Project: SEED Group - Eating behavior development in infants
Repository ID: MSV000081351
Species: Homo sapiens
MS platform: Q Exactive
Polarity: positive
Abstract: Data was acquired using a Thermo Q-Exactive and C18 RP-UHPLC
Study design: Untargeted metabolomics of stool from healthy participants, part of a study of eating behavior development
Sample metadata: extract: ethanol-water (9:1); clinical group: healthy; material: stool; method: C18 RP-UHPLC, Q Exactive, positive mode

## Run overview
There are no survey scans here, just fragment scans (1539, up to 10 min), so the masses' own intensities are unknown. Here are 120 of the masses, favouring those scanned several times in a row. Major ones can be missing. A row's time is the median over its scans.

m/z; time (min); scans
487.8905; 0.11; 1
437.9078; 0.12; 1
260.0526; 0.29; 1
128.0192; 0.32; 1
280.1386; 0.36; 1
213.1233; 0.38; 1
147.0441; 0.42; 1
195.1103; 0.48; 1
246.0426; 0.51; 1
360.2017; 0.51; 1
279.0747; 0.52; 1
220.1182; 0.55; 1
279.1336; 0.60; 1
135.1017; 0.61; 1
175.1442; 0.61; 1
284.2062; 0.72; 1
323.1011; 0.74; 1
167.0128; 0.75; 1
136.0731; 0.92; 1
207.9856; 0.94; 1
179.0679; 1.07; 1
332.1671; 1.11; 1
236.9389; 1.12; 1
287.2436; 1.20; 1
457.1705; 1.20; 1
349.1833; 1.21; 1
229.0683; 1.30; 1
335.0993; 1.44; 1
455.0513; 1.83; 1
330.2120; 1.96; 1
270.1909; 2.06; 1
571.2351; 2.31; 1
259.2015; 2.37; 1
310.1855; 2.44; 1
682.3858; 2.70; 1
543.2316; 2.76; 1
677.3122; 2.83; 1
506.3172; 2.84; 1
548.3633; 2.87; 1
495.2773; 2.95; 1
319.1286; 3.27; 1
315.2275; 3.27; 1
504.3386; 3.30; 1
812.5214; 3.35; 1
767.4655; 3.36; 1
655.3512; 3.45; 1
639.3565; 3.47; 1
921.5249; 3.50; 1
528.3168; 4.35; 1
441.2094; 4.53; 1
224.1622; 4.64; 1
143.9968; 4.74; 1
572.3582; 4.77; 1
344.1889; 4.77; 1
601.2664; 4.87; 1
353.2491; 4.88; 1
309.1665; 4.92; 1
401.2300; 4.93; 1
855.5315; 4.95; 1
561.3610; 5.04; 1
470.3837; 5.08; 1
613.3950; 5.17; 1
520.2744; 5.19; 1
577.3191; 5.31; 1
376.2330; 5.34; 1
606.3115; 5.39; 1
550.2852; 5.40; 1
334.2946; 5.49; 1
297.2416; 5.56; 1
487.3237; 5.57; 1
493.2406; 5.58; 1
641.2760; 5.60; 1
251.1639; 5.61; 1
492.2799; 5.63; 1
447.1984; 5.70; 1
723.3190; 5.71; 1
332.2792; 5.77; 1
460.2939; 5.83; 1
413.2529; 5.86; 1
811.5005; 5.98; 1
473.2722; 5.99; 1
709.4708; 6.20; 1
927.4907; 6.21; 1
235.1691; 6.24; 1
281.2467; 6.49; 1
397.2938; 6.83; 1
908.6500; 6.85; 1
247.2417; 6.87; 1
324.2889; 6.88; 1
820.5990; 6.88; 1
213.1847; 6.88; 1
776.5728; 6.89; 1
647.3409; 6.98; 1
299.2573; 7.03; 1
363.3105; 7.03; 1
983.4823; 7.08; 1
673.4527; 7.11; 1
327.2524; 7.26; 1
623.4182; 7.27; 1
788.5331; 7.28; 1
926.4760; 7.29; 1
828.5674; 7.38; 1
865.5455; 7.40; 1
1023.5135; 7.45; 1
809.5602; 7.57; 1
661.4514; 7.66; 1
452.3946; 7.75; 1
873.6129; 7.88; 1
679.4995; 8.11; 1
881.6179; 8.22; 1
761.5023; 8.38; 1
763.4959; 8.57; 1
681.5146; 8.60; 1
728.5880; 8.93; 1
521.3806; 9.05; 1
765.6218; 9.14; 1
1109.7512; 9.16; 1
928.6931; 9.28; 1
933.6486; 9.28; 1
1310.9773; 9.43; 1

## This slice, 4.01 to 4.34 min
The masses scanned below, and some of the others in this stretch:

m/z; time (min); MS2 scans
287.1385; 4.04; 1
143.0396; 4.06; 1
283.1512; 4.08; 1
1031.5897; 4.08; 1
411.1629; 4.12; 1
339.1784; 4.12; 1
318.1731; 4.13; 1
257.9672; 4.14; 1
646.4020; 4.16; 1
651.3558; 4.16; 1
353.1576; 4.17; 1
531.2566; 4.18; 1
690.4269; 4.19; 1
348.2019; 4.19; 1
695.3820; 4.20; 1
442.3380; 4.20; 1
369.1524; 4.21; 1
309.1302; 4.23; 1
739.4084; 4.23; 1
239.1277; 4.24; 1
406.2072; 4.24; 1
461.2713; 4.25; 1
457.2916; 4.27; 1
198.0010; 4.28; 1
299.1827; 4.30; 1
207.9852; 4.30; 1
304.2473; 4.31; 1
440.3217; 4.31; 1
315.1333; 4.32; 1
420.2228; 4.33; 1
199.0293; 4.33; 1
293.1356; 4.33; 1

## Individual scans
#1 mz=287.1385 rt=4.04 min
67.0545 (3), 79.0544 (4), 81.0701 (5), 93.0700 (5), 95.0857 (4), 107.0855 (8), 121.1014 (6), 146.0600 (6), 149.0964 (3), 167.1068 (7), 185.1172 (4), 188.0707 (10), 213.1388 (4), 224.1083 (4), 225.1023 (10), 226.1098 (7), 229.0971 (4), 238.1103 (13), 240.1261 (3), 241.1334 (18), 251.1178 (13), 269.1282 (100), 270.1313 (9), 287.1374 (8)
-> Peaks explained: 269.1282 C16H17N2O2+, 251.1178 C16H15N2O+, 241.1334 C15H17N2O+, 225.1023 C14H13N2O+, 188.0707 C11H10NO2+, 107.0855 C8H11+. Ion C16H19N2O3+, likely [M+H]+ of C16H18N2O3; structure open. Confidence 0.84.

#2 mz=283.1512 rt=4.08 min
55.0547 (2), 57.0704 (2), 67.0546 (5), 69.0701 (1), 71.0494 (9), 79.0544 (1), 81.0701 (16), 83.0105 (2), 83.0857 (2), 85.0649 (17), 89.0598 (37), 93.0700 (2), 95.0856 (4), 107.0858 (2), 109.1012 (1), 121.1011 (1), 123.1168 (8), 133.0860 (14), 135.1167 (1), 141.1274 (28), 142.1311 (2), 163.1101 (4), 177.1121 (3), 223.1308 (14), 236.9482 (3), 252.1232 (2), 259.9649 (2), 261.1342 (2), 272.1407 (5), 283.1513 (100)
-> Mass differences fit C2H4O2 to 223.1308. Fragment formulas: 141.1274 C9H17O+, 89.0598 C4H9O2+. Tentative composition C13H24NaO5+. Confidence 0.83.

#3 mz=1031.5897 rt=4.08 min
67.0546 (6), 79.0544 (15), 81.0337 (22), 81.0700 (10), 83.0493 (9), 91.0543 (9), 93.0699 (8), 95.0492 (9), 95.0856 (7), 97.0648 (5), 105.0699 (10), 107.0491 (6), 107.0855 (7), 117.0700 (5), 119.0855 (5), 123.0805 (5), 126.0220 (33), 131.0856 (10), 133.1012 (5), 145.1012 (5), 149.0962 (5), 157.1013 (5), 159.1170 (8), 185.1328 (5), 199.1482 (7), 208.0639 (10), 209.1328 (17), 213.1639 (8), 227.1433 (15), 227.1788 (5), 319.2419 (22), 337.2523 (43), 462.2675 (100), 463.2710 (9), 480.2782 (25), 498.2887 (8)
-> Fragment formulas: 480.2782 C26H42NO5S+, 462.2675 C26H40NO4S+, 126.0220 C2H8NO3S+, 81.0337 C5H5O+. The ion is C52H91N2O14S2+. Confidence 1.00.

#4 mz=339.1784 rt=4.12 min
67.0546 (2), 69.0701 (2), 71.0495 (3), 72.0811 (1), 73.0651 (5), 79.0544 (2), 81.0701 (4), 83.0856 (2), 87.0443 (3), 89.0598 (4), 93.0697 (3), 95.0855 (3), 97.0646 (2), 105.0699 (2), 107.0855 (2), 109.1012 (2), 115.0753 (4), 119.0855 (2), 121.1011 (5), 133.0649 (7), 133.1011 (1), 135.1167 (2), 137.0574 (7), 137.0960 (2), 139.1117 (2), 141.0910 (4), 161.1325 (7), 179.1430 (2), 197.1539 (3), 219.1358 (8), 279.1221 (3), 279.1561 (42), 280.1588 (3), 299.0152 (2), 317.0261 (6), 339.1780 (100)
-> Assigned product ions: 279.1561 C14H24NaO4+, 219.1358 C12H20NaO2+, 161.1325 C12H17+, 137.0574 C6H10NaO2+, 133.0649 C9H9O+, 121.1011 C9H13+. Ion C16H28NaO6+, likely [M+Na]+ of C16H28O6; structure open. Confidence 0.73.

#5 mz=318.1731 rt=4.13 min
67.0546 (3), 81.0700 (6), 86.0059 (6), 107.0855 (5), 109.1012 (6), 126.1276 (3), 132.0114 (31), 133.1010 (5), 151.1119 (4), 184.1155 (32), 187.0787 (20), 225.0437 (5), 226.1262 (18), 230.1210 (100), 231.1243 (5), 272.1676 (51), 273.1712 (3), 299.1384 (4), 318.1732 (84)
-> Mass differences fit CH2O2 to 272.1676. Assigned ions: 272.1676 C14H26NO2S+, 230.1210 C11H20NO2S+. Ion C15H28NO4S+, likely [M+H]+ of C15H27NO4S; structure open. Confidence 0.90.

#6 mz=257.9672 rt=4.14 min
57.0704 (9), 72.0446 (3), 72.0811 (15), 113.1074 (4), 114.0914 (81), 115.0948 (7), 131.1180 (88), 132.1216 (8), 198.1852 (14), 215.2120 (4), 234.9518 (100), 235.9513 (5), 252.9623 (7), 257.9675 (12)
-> Fragments with one fitting formula: 57.0704 C4H9+. No formula scored well. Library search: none.

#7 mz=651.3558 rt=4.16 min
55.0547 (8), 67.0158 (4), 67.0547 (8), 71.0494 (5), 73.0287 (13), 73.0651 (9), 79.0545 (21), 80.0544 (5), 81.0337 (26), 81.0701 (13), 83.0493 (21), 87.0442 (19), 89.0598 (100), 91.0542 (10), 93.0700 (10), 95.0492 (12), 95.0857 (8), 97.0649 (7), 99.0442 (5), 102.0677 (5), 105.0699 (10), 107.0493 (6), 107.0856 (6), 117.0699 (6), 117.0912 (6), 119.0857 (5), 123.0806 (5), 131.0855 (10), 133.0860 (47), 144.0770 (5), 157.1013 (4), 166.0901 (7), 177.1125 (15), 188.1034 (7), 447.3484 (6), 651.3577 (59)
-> Ion C29H56NaO14+, likely [M+Na]+ of C29H56O14; structure open. This ion alone may not settle the call. Confidence 0.81.

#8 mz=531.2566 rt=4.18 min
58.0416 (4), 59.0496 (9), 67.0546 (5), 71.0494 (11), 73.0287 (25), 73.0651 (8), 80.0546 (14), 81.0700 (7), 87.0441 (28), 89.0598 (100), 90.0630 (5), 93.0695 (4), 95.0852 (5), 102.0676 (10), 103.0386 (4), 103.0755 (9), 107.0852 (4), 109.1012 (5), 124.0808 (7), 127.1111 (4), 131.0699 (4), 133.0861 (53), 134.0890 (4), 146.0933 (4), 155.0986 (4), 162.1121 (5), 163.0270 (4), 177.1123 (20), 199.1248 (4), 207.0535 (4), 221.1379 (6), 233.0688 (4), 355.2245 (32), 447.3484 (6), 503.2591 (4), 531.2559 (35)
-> Peaks explained: 355.2245 C21H32NaO3+, 177.1123 C8H17O4+, 89.0598 C4H9O2+, 87.0441 C4H7O2+, 73.0287 C3H5O2+, 71.0494 C4H7O+. Ion C27H40NaO9+, likely [M+Na]+ of C27H40O9; structure open. Confidence 0.91.
Ranked candidates for C27H40O9 [M+Na]+: CC12CCC(O)CC1=CCC1C2CCC2(C)C(C(=O)COC3OC(C(=O)O)C(O)C(O)C3O)CCC12 0.39; CC(=O)C1(O)CCC2C3CCC4CC(OC5OC(C(=O)O)C(O)C(O)C5O)=CCC4(C)C3CCC21C 0.04; none of these 0.57

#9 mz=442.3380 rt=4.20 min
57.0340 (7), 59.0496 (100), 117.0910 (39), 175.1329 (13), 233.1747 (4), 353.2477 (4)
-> Likely PPG (7), CC(O)COC(C)COC(C)COC(C)COC(C)COC(C)COC(C)CO (C21H44O8, [M+NH4]+). Confidence 0.86. Class: Organooxygen compounds.
Ranked candidates for C21H44O8 [M+NH4]+: PPG (7), CC(O)COC(C)COC(C)COC(C)COC(C)COC(C)COC(C)CO 0.86; CC(O)COCC(C)OCC(C)OCC(C)OCC(C)OCC(C)OCC(C)O 0.03; none of these 0.11

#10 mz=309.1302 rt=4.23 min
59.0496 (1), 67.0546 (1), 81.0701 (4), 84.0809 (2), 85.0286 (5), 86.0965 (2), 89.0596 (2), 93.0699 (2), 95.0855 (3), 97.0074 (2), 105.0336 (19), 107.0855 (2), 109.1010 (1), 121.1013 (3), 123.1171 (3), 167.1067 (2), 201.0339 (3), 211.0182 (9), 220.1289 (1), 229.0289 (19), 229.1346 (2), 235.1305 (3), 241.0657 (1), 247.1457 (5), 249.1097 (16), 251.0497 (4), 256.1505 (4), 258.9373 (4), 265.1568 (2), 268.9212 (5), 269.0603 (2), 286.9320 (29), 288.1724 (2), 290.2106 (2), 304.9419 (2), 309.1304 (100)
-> Mass differences fit C2H4O2 to 249.1097. Tentative composition C14H22NaO6+. This scan alone may not settle the call.

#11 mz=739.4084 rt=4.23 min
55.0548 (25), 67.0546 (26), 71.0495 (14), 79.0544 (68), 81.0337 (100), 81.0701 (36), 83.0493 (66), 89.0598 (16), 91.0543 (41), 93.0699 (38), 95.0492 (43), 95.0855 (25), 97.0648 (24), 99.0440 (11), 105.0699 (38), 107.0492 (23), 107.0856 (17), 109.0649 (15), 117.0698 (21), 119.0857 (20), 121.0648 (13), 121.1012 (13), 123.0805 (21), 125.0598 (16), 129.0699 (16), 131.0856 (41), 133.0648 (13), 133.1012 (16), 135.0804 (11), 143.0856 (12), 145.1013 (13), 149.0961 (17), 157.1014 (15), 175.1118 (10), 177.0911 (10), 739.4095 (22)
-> Ion C33H64NaO16+, likely [M+Na]+ of C33H64O16; structure open. This ion alone may not settle the call. Confidence 0.84.

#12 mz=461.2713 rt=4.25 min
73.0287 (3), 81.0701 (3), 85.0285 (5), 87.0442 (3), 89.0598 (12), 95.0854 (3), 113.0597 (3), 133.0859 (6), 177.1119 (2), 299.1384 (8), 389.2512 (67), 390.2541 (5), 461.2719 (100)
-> Ion C21H42NaO9+, likely [M+Na]+ of C21H42O9; structure open. This scan alone may not settle the call. Confidence 0.86.
Ranked candidates for C21H42O9 [M+Na]+: CCCCCCOCCOCCOCCOCCOCCOCCOCCC(=O)O 0.31; CC(O)COC(C)COC(C)COC(C)COC(C)COC(C)COCCC(=O)O 0.14; none of these 0.55

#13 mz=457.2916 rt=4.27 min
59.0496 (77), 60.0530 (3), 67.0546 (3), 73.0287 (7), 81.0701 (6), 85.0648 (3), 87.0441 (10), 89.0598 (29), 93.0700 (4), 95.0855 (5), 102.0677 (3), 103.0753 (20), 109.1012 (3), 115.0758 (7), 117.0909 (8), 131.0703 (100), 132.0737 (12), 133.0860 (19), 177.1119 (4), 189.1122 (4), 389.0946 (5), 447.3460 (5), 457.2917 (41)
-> Tentative composition C26H42NaO5+. This ion alone may not settle the call. Confidence 0.58.

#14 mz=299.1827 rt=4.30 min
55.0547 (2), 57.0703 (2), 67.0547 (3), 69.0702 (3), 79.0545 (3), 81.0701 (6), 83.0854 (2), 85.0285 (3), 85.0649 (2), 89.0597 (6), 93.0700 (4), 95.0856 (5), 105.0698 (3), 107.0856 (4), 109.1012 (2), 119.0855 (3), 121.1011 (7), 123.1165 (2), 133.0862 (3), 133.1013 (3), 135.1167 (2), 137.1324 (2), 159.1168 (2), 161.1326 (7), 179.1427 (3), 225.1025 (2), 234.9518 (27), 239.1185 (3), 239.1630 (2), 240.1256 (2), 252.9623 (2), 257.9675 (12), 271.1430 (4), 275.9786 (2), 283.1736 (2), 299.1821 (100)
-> Tentative composition C14H28NaO5+. This ion alone may not settle the call. Confidence 0.59.

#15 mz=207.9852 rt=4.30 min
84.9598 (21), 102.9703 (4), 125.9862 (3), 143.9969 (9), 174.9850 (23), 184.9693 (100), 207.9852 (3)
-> Reads as inorganic or metal-containing ion. Confidence 0.80.

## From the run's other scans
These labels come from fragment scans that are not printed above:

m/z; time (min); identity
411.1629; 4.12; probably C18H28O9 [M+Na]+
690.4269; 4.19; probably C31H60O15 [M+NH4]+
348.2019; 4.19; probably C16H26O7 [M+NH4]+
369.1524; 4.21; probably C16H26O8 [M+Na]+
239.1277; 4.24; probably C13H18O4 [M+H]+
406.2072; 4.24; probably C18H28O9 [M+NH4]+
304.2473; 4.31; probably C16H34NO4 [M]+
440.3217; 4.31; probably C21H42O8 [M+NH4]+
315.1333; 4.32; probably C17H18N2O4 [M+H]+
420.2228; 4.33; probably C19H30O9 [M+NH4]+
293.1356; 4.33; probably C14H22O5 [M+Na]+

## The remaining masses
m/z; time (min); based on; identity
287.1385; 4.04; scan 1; probably C16H18N2O3 [M+H]+
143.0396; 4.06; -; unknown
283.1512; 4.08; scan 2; tentatively C13H24NaO5+
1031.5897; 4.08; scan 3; C52H91N2O14S2+
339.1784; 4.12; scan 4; probably C16H28O6 [M+Na]+
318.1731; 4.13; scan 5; probably C15H27NO4S [M+H]+
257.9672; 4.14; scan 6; unknown
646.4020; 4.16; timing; probably [M+NH4]+ of the molecule that gives 651.3558 (C29H56O14)
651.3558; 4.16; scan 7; probably C29H56O14 [M+Na]+
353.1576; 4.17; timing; probably [M+Na]+ of the molecule that gives 348.2019 (C16H26O7)
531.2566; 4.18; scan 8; probably C27H40O9 [M+Na]+
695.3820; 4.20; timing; probably [M+Na]+ of the molecule that gives 690.4269 (C31H60O15)
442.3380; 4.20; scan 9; likely PPG (7), C21H44O8 [M+NH4]+, usually a lab contaminant
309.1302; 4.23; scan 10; tentatively C14H22NaO6+
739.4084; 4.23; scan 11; probably C33H64O16 [M+Na]+
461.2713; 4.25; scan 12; probably C21H42O9 [M+Na]+
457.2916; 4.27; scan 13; tentatively C26H42NaO5+
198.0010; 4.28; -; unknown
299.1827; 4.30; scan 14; tentatively C14H28NaO5+
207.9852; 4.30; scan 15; probably an inorganic or metal-containing ion
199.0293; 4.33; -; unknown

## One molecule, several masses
- At 4.16 min, 2 masses probably come from one molecule, C29H56O14: 651.3558 [M+Na]+ and 646.4020 [M+NH4]+.
- At 4.19 min, 2 masses probably come from one molecule, C31H60O15: 690.4269 [M+NH4]+ and 695.3820 [M+Na]+.
- At 4.19 min, 2 masses probably come from one molecule, C16H26O7: 348.2019 [M+NH4]+ and 353.1576 [M+Na]+.